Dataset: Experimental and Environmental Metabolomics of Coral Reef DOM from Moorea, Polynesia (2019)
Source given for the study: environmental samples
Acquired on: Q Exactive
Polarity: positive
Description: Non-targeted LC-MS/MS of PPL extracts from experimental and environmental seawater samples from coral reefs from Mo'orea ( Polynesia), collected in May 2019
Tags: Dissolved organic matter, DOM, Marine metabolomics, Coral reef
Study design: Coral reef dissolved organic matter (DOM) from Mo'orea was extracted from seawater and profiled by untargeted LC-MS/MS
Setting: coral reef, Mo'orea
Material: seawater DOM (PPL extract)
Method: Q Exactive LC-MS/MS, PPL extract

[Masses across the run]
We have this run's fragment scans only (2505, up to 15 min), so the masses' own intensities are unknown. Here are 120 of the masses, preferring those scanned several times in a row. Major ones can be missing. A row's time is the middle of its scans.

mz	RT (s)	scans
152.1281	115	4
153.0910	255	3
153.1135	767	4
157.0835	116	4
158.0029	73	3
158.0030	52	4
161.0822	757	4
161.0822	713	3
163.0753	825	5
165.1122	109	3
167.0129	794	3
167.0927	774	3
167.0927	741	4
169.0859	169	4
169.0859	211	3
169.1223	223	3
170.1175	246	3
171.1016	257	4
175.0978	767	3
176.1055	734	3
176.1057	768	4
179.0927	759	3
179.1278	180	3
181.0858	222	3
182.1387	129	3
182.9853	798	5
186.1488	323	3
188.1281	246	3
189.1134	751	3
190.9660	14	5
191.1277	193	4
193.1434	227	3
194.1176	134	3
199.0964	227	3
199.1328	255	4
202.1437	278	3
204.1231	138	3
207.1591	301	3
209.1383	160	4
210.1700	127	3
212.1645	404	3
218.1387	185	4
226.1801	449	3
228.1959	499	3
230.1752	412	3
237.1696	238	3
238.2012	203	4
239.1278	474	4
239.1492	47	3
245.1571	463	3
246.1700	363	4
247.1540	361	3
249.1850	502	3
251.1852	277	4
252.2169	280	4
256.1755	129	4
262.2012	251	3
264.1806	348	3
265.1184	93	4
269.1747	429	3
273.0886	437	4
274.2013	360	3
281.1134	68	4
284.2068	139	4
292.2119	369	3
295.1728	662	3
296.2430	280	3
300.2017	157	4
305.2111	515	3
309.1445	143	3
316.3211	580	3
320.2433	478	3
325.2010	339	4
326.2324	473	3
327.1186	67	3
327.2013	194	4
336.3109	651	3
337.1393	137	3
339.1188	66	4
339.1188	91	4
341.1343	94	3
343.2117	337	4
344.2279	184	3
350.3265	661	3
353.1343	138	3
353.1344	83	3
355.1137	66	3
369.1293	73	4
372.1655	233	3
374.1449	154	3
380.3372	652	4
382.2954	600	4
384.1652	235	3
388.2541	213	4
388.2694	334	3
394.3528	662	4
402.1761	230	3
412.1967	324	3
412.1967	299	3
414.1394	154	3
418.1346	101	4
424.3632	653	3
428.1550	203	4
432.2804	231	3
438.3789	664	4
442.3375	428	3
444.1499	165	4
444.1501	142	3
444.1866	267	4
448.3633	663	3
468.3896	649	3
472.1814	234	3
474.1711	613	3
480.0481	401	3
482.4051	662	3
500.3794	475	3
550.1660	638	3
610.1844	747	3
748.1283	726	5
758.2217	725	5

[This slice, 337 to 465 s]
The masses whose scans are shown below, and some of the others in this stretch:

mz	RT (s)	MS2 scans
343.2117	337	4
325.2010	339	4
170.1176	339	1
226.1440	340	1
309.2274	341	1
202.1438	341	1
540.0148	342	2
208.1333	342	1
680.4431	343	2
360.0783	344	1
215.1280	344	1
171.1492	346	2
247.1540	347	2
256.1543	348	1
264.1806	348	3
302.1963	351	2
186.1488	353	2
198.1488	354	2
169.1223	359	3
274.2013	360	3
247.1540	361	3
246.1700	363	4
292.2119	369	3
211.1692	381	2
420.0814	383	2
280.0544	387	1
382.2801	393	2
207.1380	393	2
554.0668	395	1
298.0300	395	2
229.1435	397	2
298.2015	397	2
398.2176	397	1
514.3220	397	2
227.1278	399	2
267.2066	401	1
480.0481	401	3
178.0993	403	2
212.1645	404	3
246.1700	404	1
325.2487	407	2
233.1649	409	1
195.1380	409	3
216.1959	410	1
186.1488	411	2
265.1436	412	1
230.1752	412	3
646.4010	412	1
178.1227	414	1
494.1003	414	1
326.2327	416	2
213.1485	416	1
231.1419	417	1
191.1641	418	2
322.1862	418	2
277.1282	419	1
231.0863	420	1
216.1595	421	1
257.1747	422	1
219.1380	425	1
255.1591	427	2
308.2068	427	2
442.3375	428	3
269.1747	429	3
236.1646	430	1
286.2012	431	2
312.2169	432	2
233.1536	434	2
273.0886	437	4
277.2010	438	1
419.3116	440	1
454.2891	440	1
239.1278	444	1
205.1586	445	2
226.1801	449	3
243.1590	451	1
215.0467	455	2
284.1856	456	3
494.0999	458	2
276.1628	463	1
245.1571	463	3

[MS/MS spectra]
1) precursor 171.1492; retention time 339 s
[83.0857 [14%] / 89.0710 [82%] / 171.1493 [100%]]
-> Likely formula C9H18N2O ([M+H]+, ion C9H19N2O+). (p = 0.93).
Peak formulas, by exact mass:
83.0857: C6H11+ loss of C3H8N2O
89.0710: C3H9N2O+ loss of C6H10
171.1493: precursor
Candidates for C9H18N2O [M+H]+, with the chance of each:
2-amino-N-cyclohexylpropanamide, CC(N)C(=O)NC1CCCCC1, p=8%
2-(methylamino)-N-(1-methylcyclopentyl)acetamide, CNCC(=O)NC1(C)CCCC1, p=4%
1-Cyclohexyl-3-ethylurea, CCNC(=O)NC1CCCCC1, p=4%
not listed, p=84%

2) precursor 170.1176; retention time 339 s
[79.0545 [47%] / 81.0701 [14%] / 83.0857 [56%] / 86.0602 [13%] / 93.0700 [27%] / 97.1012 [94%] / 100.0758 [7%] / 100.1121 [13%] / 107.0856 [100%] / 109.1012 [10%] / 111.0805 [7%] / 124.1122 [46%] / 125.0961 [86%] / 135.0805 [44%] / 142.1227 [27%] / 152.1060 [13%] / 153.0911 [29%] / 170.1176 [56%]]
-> Composition C9H16NO2+; not identified further. May be an in-source fragment. (p = 1.00).
Peak formulas, by exact mass:
79.0545: C6H7+ loss of C3H9NO2
81.0701: C6H9+ loss of C3H7NO2
83.0857: C6H11+ loss of C3H5NO2
86.0602: C4H8NO+ loss of C5H8O
93.0700: C7H9+ loss of C2H7NO2
97.1012: C7H13+ loss of C2H3NO2
100.0758: C5H10NO+ loss of C4H6O
100.1121: C6H14N+ loss of C3H2O2
107.0856: C8H11+ loss of CH5NO2
109.1012: C8H13+ loss of CH3NO2
111.0805: C7H11O+ loss of C2H5NO
124.1122: C8H14N+ loss of CH2O2
125.0961: C8H13O+ loss of CH3NO
135.0805: C9H11O+ loss of H2O + NH3
142.1227: C8H16NO+ loss of CO
153.0911: C9H13O2+ loss of NH3
170.1176: precursor

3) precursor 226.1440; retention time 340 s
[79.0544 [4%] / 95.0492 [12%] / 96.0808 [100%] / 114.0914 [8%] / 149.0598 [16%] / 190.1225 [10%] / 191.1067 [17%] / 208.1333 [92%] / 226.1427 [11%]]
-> Composition C12H20NO3+; not identified further. (p = 1.00).
Peak formulas, by exact mass:
95.0492: C6H7O+
96.0808: C6H10N+
114.0914: C6H12NO+
149.0598: C9H9O2+
190.1225: C12H16NO+ loss of 2 H2O
191.1067: C12H15O2+ loss of H2O + NH3
208.1333: C12H18NO2+ loss of H2O
226.1427: precursor

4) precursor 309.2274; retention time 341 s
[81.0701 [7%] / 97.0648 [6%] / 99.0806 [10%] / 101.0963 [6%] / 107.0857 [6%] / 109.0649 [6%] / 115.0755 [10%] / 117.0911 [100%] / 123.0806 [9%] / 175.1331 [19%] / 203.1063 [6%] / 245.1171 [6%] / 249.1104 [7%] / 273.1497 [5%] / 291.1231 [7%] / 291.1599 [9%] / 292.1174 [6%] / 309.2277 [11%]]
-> Likely formula C15H32O6 ([M+H]+, ion C15H33O6+). (p = 0.95).
Peak formulas, by exact mass:
81.0701: C6H9+
97.0648: C6H9O+
99.0806: C6H11O+
101.0963: C6H13O+
107.0857: C8H11+
109.0649: C7H9O+
115.0755: C6H11O2+
117.0911: C6H13O2+
123.0806: C8H11O+
175.1331: C9H19O3+
309.2277: precursor
Candidates for C15H32O6 [M+H]+, with the chance of each:
OCCCOCCCOCCCOCCCOCCCO, p=9%
PPG (5), CC(O)COC(C)COC(C)COC(C)COC(C)CO, p=5%
not listed, p=86%

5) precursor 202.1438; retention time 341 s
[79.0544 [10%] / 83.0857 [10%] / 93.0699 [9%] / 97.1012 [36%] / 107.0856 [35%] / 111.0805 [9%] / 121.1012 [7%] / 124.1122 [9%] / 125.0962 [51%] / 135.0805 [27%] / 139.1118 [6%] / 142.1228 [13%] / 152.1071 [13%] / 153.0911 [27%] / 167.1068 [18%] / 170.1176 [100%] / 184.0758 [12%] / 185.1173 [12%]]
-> Likely formula C10H19NO3 ([M+H]+, ion C10H20NO3+). (p = 0.98).
Peak formulas, by exact mass:
79.0544: C6H7+
83.0857: C6H11+
93.0699: C7H9+
97.1012: C7H13+
107.0856: C8H11+
111.0805: C7H11O+ loss of C3H9NO2
121.1012: C9H13+
124.1122: C8H14N+ loss of C2H6O3
125.0962: C8H13O+ loss of C2H7NO2
135.0805: C9H11O+
139.1118: C9H15O+ loss of CH5NO2
142.1228: C8H16NO+ loss of C2H4O2
152.1071: C9H14NO+
153.0911: C9H13O2+
167.1068: C10H15O2+ loss of H2O + NH3
170.1176: C9H16NO2+ loss of CH4O
185.1173: C10H17O3+ loss of NH3
Candidates for C10H19NO3 [M+H]+, with the chance of each:
methyl 9-amino-9-oxononanoate, COC(=O)CCCCCCCC(N)=O, p=42%
10-amino-10-oxodecanoic acid, NC(=O)CCCCCCCCC(=O)O, p=3%
8-amino-3,6-dimethyl-8-oxooctanoic acid, CC(CCC(C)CC(=O)O)CC(N)=O, p=3%
not listed, p=52%

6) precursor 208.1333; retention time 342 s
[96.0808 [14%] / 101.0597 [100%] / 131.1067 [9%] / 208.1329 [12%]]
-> Composition C12H18NO2+; not identified further. (p = 0.99).
Peak formulas, by exact mass:
96.0808: C6H10N+
101.0597: C5H9O2+
131.1067: C7H15O2+ loss of C5H3N
208.1329: precursor

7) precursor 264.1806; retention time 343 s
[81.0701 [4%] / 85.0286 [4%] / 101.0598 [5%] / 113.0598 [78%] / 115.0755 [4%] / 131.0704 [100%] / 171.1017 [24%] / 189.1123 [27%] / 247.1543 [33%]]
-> Likely formula C12H22O5 ([M+NH4]+, ion C12H26NO5+). (p = 0.94).
Peak formulas, by exact mass:
81.0701: C6H9+
85.0286: C4H5O2+
101.0598: C5H9O2+
113.0598: C6H9O2+
115.0755: C6H11O2+
131.0704: C6H11O3+
171.1017: C9H15O3+
189.1123: C9H17O4+ loss of C3H9NO
247.1543: C12H23O5+ loss of NH3

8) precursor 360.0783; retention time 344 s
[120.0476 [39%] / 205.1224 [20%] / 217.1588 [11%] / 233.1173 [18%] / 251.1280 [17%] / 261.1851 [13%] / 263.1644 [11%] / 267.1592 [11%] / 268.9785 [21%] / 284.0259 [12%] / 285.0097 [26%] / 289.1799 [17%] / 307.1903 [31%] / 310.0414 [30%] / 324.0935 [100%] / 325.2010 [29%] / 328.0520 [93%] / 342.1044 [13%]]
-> Mass differences fit CH4O to 328.0520.

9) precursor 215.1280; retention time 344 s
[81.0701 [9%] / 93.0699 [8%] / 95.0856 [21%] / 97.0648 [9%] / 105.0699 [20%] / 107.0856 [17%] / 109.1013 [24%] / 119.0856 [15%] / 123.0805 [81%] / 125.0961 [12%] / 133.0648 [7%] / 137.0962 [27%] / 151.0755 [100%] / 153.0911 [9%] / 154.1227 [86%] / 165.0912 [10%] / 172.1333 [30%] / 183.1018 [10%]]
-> Likely formula C11H18O4 ([M+H]+, ion C11H19O4+). (p = 0.89).
Peak formulas, by exact mass:
81.0701: C6H9+
93.0699: C7H9+
95.0856: C7H11+
97.0648: C6H9O+
105.0699: C8H9+
107.0856: C8H11+
109.1013: C8H13+
119.0856: C9H11+
123.0805: C8H11O+ loss of C3H8O3
125.0961: C8H13O+ loss of C3H6O3
133.0648: C9H9O+
137.0962: C9H13O+ loss of C2H6O3
151.0755: C9H11O2+
153.0911: C9H13O2+ loss of C2H6O2
165.0912: C10H13O2+
183.1018: C10H15O3+ loss of CH4O

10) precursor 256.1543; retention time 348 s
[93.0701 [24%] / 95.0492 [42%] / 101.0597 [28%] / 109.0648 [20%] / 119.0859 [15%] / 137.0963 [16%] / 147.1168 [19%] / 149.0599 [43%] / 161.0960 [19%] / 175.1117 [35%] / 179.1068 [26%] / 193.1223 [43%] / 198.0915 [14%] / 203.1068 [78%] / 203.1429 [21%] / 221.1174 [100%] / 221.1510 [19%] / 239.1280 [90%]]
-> Likely formula C13H18O4 ([M+NH4]+, ion C13H22NO4+). (p = 0.98).
Peak formulas, by exact mass:
93.0701: C7H9+
95.0492: C6H7O+
101.0597: C5H9O2+
109.0648: C7H9O+
119.0859: C9H11+
137.0963: C9H13O+
147.1168: C11H15+
161.0960: C11H13O+
175.1117: C12H15O+
179.1068: C11H15O2+ loss of C2H7NO2
193.1223: C12H17O2+ loss of CH5NO2
203.1068: C13H15O2+ loss of 2 H2O + NH3
221.1174: C13H17O3+ loss of H2O + NH3
239.1280: C13H19O4+ loss of NH3

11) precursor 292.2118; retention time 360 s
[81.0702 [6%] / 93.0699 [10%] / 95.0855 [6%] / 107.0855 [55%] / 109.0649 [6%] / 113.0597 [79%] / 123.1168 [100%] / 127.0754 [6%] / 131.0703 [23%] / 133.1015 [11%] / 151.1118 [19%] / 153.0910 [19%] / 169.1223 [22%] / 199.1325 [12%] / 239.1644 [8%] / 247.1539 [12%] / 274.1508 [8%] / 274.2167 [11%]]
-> Best ion formula, uncertain: C14H30NO5+. (p = 0.76).
Peak formulas, by exact mass:
81.0702: C6H9+
93.0699: C7H9+
95.0855: C7H11+
107.0855: C8H11+
109.0649: C7H9O+
113.0597: C6H9O2+
123.1168: C9H15+
127.0754: C7H11O2+
131.0703: C6H11O3+
133.1015: C10H13+
151.1118: C10H15O+
153.0910: C9H13O2+
199.1325: C11H19O3+
239.1644: C14H23O3+ loss of 2 H2O + NH3
247.1539: C12H23O5+ loss of C2H7N

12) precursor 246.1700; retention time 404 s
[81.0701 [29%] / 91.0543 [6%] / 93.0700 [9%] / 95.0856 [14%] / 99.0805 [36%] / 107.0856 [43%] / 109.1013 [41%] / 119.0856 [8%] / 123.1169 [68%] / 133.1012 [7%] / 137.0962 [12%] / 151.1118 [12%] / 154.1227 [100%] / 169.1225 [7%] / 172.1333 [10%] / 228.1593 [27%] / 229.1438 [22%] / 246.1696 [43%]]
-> Composition C12H24NO4+; not identified further. (p = 1.00).
Peak formulas, by exact mass:
81.0701: C6H9+
91.0543: C7H7+
93.0700: C7H9+
95.0856: C7H11+
99.0805: C6H11O+
107.0856: C8H11+
109.1013: C8H13+
119.0856: C9H11+
123.1169: C9H15+
133.1012: C10H13+
137.0962: C9H13O+
151.1118: C10H15O+
154.1227: C9H16NO+ loss of C3H8O3
169.1225: C10H17O2+ loss of C2H7NO2
172.1333: C9H18NO2+ loss of C3H6O2
228.1593: C12H22NO3+ loss of H2O
229.1438: C12H21O4+ loss of NH3
246.1696: precursor

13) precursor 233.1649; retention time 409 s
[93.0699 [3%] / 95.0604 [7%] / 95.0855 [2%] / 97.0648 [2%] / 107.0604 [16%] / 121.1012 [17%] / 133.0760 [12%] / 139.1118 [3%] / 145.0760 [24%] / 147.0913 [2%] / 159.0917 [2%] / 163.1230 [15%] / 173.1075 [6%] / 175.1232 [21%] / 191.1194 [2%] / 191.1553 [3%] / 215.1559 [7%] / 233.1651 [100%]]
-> Best ion formula, uncertain: C14H21N2O+. (p = 0.72).
Peak formulas, by exact mass:
93.0699: C7H9+
95.0604: C5H7N2+
95.0855: C7H11+
107.0604: C6H7N2+
121.1012: C9H13+
133.0760: C8H9N2+
139.1118: C9H15O+ loss of C5H6N2
145.0760: C9H9N2+ loss of C5H12O
147.0913: C9H11N2+ loss of C5H10O
159.0917: C10H11N2+ loss of C4H10O
163.1230: C10H15N2+ loss of C4H6O
173.1075: C11H13N2+ loss of C3H8O
175.1232: C11H15N2+ loss of C3H6O
191.1553: C12H19N2+ loss of C2H2O
233.1651: precursor

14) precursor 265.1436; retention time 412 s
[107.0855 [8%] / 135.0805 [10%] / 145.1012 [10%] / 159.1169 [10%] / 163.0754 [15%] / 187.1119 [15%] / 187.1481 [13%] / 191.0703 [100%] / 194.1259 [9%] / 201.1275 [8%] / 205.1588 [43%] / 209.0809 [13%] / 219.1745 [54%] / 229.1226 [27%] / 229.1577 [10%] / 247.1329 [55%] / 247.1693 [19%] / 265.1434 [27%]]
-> Composition C15H21O4+; not identified further. (p = 1.00).
Peak formulas, by exact mass:
107.0855: C8H11+
135.0805: C9H11O+
145.1012: C11H13+
159.1169: C12H15+
163.0754: C10H11O2+
187.1119: C13H15O+ loss of C2H6O3
187.1481: C14H19+ loss of CH2O4
191.0703: C11H11O3+ loss of C4H10O
201.1275: C14H17O+ loss of CH2O2 + H2O
209.0809: C11H13O4+ loss of C4H8
229.1226: C15H17O2+ loss of 2 H2O
247.1329: C15H19O3+ loss of H2O
265.1434: precursor

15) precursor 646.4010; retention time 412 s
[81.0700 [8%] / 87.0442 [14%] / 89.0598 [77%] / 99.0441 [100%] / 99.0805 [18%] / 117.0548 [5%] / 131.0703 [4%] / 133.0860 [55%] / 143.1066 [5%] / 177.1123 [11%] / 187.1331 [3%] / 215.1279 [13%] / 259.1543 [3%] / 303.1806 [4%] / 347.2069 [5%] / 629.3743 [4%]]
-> Likely formula C29H56O14 ([M+NH4]+, ion C29H60NO14+). (p = 0.98).
Peak formulas, by exact mass:
81.0700: C6H9+
87.0442: C4H7O2+
89.0598: C4H9O2+
99.0441: C5H7O2+
99.0805: C6H11O+
117.0548: C5H9O3+
133.0860: C6H13O3+
143.1066: C8H15O2+
177.1123: C8H17O4+
215.1279: C11H19O4+
303.1806: C15H27O6+
347.2069: C17H31O7+
629.3743: C29H57O14+ loss of NH3
Candidates for C29H56O14 [M+NH4]+, with the chance of each:
C#CCOCCOCCOCCOCCOCCOCCOCCOCCOCCOCCOCCOCCOCCO, p=21%
not listed, p=79%

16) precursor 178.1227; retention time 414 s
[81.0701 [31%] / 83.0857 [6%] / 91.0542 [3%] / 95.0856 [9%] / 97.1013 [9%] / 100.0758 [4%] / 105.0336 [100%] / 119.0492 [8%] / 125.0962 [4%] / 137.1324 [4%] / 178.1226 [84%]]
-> Composition C11H16NO+; not identified further. (p = 1.00).
Peak formulas, by exact mass:
81.0701: C6H9+ loss of C5H7NO
83.0857: C6H11+ loss of C5H5NO
95.0856: C7H11+ loss of C4H5NO
97.1013: C7H13+ loss of C4H3NO
105.0336: C7H5O+ loss of C4H11N
119.0492: C8H7O+ loss of C3H9N
125.0962: C8H13O+ loss of C3H3N
178.1226: precursor

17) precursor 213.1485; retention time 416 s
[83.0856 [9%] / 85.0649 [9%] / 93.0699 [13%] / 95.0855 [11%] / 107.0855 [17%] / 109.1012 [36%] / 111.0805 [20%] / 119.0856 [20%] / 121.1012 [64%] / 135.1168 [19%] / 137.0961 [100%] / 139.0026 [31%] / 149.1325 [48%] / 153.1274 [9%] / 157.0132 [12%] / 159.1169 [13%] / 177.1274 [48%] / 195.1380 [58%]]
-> Likely formula C12H20O3 ([M+H]+, ion C12H21O3+). (p = 0.93).
Peak formulas, by exact mass:
83.0856: C6H11+
85.0649: C5H9O+
93.0699: C7H9+
95.0855: C7H11+
107.0855: C8H11+
109.1012: C8H13+
111.0805: C7H11O+
119.0856: C9H11+
121.1012: C9H13+ loss of C3H8O3
135.1168: C10H15+ loss of C2H6O3
137.0961: C9H13O+ loss of C3H8O2
149.1325: C11H17+ loss of CH2O2 + H2O
153.1274: C10H17O+ loss of C2H4O2
159.1169: C12H15+ loss of 3 H2O
177.1274: C12H17O+ loss of 2 H2O
195.1380: C12H19O2+ loss of H2O

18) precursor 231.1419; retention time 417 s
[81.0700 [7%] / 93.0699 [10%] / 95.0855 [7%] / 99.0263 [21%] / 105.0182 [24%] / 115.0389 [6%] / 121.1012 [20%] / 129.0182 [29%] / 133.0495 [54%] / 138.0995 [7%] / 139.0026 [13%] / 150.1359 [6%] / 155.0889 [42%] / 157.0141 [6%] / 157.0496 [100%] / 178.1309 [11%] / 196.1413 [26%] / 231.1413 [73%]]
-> Fragments with one fitting formula: 95.0855 C7H11+, 81.0700 C6H9+.

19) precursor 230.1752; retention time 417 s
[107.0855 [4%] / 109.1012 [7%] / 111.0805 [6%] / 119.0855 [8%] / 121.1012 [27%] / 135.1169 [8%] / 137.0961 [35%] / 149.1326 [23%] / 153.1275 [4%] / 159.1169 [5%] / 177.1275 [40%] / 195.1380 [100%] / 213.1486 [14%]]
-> Elutes with scan 17, and the two masses fit one molecule, C12H20O3, as [M+H]+ there and [M+NH4]+ here. The ion is then C12H24NO3+.
Peak formulas, by exact mass:
107.0855: C8H11+
109.1012: C8H13+
111.0805: C7H11O+
119.0855: C9H11+
121.1012: C9H13+
135.1169: C10H15+
137.0961: C9H13O+
149.1326: C11H17+
153.1275: C10H17O+ loss of C2H7NO2
177.1275: C12H17O+ loss of 2 H2O + NH3
195.1380: C12H19O2+ loss of H2O + NH3
213.1486: C12H21O3+ loss of NH3

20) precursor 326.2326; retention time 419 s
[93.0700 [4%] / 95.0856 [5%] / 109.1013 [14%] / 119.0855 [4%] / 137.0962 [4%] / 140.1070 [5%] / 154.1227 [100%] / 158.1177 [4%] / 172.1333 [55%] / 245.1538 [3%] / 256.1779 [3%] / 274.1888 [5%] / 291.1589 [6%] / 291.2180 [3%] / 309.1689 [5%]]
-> Composition C18H32NO4+; not identified further. (p = 1.00).
Peak formulas, by exact mass:
93.0700: C7H9+
95.0856: C7H11+
109.1013: C8H13+
137.0962: C9H13O+
140.1070: C8H14NO+
154.1227: C9H16NO+
172.1333: C9H18NO2+

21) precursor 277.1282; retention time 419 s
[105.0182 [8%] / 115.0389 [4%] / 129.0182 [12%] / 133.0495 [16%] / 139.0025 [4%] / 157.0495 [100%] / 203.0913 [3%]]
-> C12H20O7, seen as [M+H]+. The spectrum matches Triethyl citrate, O(CC)C(=O)CC(O)(CC(=O)OCC)C(=O)OCC (MSI level 2). Isomers are not excluded.
Peak formulas, by exact mass:
105.0182: C3H5O4+
115.0389: C5H7O3+
129.0182: C5H5O4+
133.0495: C5H9O4+
157.0495: C7H9O4+
203.0913: C9H15O5+ loss of C3H6O2

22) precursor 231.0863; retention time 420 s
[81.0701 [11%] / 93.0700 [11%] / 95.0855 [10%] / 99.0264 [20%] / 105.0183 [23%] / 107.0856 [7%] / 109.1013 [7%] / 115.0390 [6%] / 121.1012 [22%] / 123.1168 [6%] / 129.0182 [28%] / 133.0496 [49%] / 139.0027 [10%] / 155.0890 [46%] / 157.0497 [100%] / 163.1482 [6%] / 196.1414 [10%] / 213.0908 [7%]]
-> Composition C10H15O6+; not identified further. (p = 0.93).
Peak formulas, by exact mass:
81.0701: C6H9+
93.0700: C7H9+
95.0855: C7H11+
105.0183: C3H5O4+
107.0856: C8H11+
109.1013: C8H13+
115.0390: C5H7O3+
129.0182: C5H5O4+
133.0496: C5H9O4+ loss of C5H6O2
157.0497: C7H9O4+ loss of C3H6O2

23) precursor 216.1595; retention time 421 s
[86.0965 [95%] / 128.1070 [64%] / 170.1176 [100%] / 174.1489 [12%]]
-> Ethyl 3-(N-butylacetamido)propionate, CCCCN(CCC(=O)OCC)C(C)=O; C11H21NO3, [M+H]+. No standard was run. (p = 0.96).
Peak formulas, by exact mass:
86.0965: C5H12N+
128.1070: C7H14NO+ from *CN(CCCC)C(C)=O
170.1176: C9H16NO2+ loss of C2H6O
174.1489: C9H20NO2+ loss of C2H2O
Candidates for C11H21NO3 [M+H]+, with the chance of each:
Ethyl 3-(N-butylacetamido)propionate, CCCCN(CCC(=O)OCC)C(C)=O, p=96%
not listed, p=4%

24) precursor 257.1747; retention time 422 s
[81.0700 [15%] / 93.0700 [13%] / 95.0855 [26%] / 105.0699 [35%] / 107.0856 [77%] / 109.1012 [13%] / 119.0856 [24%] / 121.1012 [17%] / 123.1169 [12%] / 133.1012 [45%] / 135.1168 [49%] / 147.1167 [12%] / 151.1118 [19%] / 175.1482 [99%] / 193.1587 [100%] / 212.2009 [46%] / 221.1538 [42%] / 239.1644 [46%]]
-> Likely formula C14H24O4 ([M+H]+, ion C14H25O4+). (p = 0.97).
Peak formulas, by exact mass:
81.0700: C6H9+
93.0700: C7H9+
95.0855: C7H11+
105.0699: C8H9+
107.0856: C8H11+
109.1012: C8H13+
119.0856: C9H11+
121.1012: C9H13+
123.1169: C9H15+
133.1012: C10H13+
135.1168: C10H15+
147.1167: C11H15+
151.1118: C10H15O+
175.1482: C13H19+
193.1587: C13H21O+ loss of CH2O2 + H2O
221.1538: C14H21O2+ loss of 2 H2O
239.1644: C14H23O3+ loss of H2O

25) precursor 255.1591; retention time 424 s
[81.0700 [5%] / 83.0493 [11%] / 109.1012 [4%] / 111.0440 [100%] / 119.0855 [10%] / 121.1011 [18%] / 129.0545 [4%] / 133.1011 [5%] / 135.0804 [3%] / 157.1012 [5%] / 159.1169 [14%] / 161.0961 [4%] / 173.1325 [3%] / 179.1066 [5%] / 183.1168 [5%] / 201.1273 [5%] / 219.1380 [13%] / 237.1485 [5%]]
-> Composition C14H23O4+; not identified further. (p = 1.00).
Peak formulas, by exact mass:
81.0700: C6H9+
83.0493: C5H7O+
109.1012: C8H13+
111.0440: C6H7O2+
119.0855: C9H11+
121.1011: C9H13+
129.0545: C6H9O3+
133.1011: C10H13+
157.1012: C12H13+
159.1169: C12H15+
179.1066: C11H15O2+ loss of C3H8O2
183.1168: C14H15+
201.1273: C14H17O+ loss of 3 H2O
219.1380: C14H19O2+ loss of 2 H2O
237.1485: C14H21O3+ loss of H2O

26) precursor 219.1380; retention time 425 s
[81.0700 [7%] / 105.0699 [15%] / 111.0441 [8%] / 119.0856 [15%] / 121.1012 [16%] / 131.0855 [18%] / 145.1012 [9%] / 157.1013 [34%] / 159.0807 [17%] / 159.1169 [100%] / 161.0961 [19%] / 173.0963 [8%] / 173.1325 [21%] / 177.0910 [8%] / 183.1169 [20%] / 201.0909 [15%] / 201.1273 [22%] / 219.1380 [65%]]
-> Composition C14H19O2+; not identified further. (p = 1.00).
Peak formulas, by exact mass:
81.0700: C6H9+
105.0699: C8H9+
111.0441: C6H7O2+
119.0856: C9H11+
121.1012: C9H13+ loss of C5H6O2
131.0855: C10H11+ loss of C4H8O2
145.1012: C11H13+ loss of C3H6O2
157.1013: C12H13+ loss of C2H6O2
159.0807: C11H11O+ loss of C3H8O
159.1169: C12H15+ loss of C2H4O2
161.0961: C11H13O+ loss of C3H6O
173.0963: C12H13O+ loss of C2H6O
173.1325: C13H17+ loss of CH2O2
177.0910: C11H13O2+ loss of C3H6
183.1169: C14H15+ loss of 2 H2O
201.1273: C14H17O+ loss of H2O
219.1380: precursor

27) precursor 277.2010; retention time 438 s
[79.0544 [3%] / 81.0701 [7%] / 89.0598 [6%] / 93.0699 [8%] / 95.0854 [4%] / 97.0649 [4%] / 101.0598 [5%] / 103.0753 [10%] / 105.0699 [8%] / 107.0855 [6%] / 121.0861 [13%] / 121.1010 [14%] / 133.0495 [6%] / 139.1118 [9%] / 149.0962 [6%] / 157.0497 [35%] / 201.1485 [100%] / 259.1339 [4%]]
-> Likely formula C14H28O5 ([M+H]+, ion C14H29O5+). (p = 0.99).
Peak formulas, by exact mass:
81.0701: C6H9+
89.0598: C4H9O2+
93.0699: C7H9+
95.0854: C7H11+
101.0598: C5H9O2+
103.0753: C5H11O2+
105.0699: C8H9+
107.0855: C8H11+
121.0861: C5H13O3+
121.1010: C9H13+
133.0495: C5H9O4+
139.1118: C9H15O+
149.0962: C10H13O+
201.1485: C11H21O3+ loss of C3H8O2
Candidates for C14H28O5 [M+H]+, with the chance of each:
COCCOCCOC(=O)CCCCCCCCO (in silico), p=13%
not listed, p=87%

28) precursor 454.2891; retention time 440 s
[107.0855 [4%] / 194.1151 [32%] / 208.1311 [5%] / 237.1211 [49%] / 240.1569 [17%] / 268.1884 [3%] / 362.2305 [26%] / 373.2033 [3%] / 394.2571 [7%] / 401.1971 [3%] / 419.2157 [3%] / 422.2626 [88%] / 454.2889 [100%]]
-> Likely formula C21H41N3O6 ([M+Na]+, ion C21H41N3NaO6+). (p = 0.93).
Peak formulas, by exact mass:
194.1151: C9H17NNaO2+
208.1311: C10H19NNaO2+
237.1211: C10H18N2NaO3+
240.1569: C11H23NNaO3+
362.2305: C19H33NNaO4+ loss of C2H8N2O2
394.2571: C20H37NNaO5+ loss of CH4N2O
422.2626: C20H37N3NaO5+ loss of CH4O
454.2889: precursor

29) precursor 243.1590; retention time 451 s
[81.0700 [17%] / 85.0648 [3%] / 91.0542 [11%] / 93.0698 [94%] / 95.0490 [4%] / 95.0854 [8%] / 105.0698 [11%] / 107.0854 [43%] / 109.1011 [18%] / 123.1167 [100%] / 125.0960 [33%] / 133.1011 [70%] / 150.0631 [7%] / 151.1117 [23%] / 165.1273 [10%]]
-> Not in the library, but it fragments like 2-[(2R,5S)-5-[(2S)-2-hydroxybutyl]oxolan-2-yl]propanoic acid (CCC(O)CC1CCC(C(C)C(=O)O)O1) offset by +26.0157 = +C2H2. Formula C13H22O4, [M+H]+. The link is tentative.
Peak formulas, by exact mass:
81.0700: C6H9+
85.0648: C5H9O+
93.0698: C7H9+
95.0490: C6H7O+
95.0854: C7H11+
105.0698: C8H9+
107.0854: C8H11+
109.1011: C8H13+
123.1167: C9H15+
125.0960: C8H13O+
133.1011: C10H13+
151.1117: C10H15O+ loss of C3H8O3
165.1273: C11H17O+ loss of C2H6O3

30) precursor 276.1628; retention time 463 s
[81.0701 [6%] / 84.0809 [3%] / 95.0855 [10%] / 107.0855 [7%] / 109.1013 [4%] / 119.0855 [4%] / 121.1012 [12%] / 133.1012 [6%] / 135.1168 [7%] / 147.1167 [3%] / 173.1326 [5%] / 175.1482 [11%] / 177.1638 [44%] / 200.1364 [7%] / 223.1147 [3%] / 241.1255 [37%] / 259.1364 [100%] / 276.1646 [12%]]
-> Likely formula C13H22O3S ([M+NH4]+, ion C13H26NO3S+). (p = 0.96).
Peak formulas, by exact mass:
81.0701: C6H9+
95.0855: C7H11+
107.0855: C8H11+
119.0855: C9H11+
121.1012: C9H13+
133.1012: C10H13+
135.1168: C10H15+
173.1326: C13H17+
175.1482: C13H19+
177.1638: C13H21+
241.1255: C13H21O2S+ loss of H2O + NH3
259.1364: C13H23O3S+ loss of NH3
276.1646: precursor

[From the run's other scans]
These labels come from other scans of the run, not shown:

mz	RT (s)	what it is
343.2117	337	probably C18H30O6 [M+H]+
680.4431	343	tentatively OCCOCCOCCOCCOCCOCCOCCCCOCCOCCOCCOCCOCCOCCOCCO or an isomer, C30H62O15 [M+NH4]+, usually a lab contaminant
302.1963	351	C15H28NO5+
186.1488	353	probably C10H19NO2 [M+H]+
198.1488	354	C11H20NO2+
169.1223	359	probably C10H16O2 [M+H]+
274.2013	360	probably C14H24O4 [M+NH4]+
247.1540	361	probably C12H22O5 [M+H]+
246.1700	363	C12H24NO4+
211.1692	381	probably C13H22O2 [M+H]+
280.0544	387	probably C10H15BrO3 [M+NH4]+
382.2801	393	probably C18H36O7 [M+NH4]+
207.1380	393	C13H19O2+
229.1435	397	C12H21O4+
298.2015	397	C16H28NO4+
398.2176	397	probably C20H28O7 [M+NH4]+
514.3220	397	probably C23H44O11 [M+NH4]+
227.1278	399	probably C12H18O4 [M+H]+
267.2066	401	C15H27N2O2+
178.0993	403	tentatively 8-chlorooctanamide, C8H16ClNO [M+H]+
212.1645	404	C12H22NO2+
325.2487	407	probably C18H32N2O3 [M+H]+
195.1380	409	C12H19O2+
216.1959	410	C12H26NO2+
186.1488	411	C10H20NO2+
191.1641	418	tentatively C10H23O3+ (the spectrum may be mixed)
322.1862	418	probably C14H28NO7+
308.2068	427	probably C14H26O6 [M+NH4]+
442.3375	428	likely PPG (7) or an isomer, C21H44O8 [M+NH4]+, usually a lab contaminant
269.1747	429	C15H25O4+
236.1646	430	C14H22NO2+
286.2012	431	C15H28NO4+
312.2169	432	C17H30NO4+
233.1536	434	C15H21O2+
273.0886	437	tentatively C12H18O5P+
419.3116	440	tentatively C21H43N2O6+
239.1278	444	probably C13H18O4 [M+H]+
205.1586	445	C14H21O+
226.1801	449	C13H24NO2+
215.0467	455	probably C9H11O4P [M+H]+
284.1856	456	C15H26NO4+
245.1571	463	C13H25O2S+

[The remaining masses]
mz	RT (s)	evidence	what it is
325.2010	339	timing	probably [M+H-H2O]+ of the molecule that gives 343.2117 (C18H30O6)
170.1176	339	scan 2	C9H16NO2+
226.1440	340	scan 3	C12H20NO3+
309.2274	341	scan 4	probably C15H32O6 [M+H]+
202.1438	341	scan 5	probably C10H19NO3 [M+H]+
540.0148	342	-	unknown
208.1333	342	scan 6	C12H18NO2+
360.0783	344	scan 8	unknown
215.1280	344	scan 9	probably C11H18O4 [M+H]+
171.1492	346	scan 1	probably C9H18N2O [M+H]+
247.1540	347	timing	probably [M+H]+ of the molecule that gives 264.1806 (C12H22O5)
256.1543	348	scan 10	probably C13H18O4 [M+NH4]+
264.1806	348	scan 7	probably C12H22O5 [M+NH4]+
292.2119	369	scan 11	tentatively C14H30NO5+
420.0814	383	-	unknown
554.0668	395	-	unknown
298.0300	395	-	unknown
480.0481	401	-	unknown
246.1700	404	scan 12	C12H24NO4+
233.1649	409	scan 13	tentatively C14H21N2O+
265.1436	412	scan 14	C15H21O4+
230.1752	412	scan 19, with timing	probably [M+NH4]+ of the molecule that gives 213.1485 (C12H20O3)
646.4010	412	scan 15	probably C29H56O14 [M+NH4]+
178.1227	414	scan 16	C11H16NO+
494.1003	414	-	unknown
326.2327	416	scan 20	C18H32NO4+
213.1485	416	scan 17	probably C12H20O3 [M+H]+
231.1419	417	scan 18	unknown
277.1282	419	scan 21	putatively Triethyl citrate, C12H20O7 [M+H]+, usually a lab contaminant
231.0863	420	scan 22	C10H15O6+
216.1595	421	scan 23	Ethyl 3-(N-butylacetamido)propionate, C11H21NO3 [M+H]+
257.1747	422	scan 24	probably C14H24O4 [M+H]+
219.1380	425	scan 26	C14H19O2+
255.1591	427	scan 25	C14H23O4+
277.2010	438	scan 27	probably C14H28O5 [M+H]+
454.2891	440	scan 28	probably C21H41N3O6 [M+Na]+
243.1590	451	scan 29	probably C13H22O4 [M+H]+
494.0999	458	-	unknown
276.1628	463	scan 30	probably C13H22O3S [M+NH4]+

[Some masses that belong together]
- At 337 s, 2 masses probably come from one molecule, C18H30O6: 343.2117 [M+H]+ and 325.2010 [M+H-H2O]+.
- At 348 s, 2 masses probably come from one molecule, C12H22O5: 264.1806 [M+NH4]+ and 247.1540 [M+H]+.
- At 416 s, 2 masses probably come from one molecule, C12H20O3: 213.1485 [M+H]+ and 230.1752 [M+NH4]+.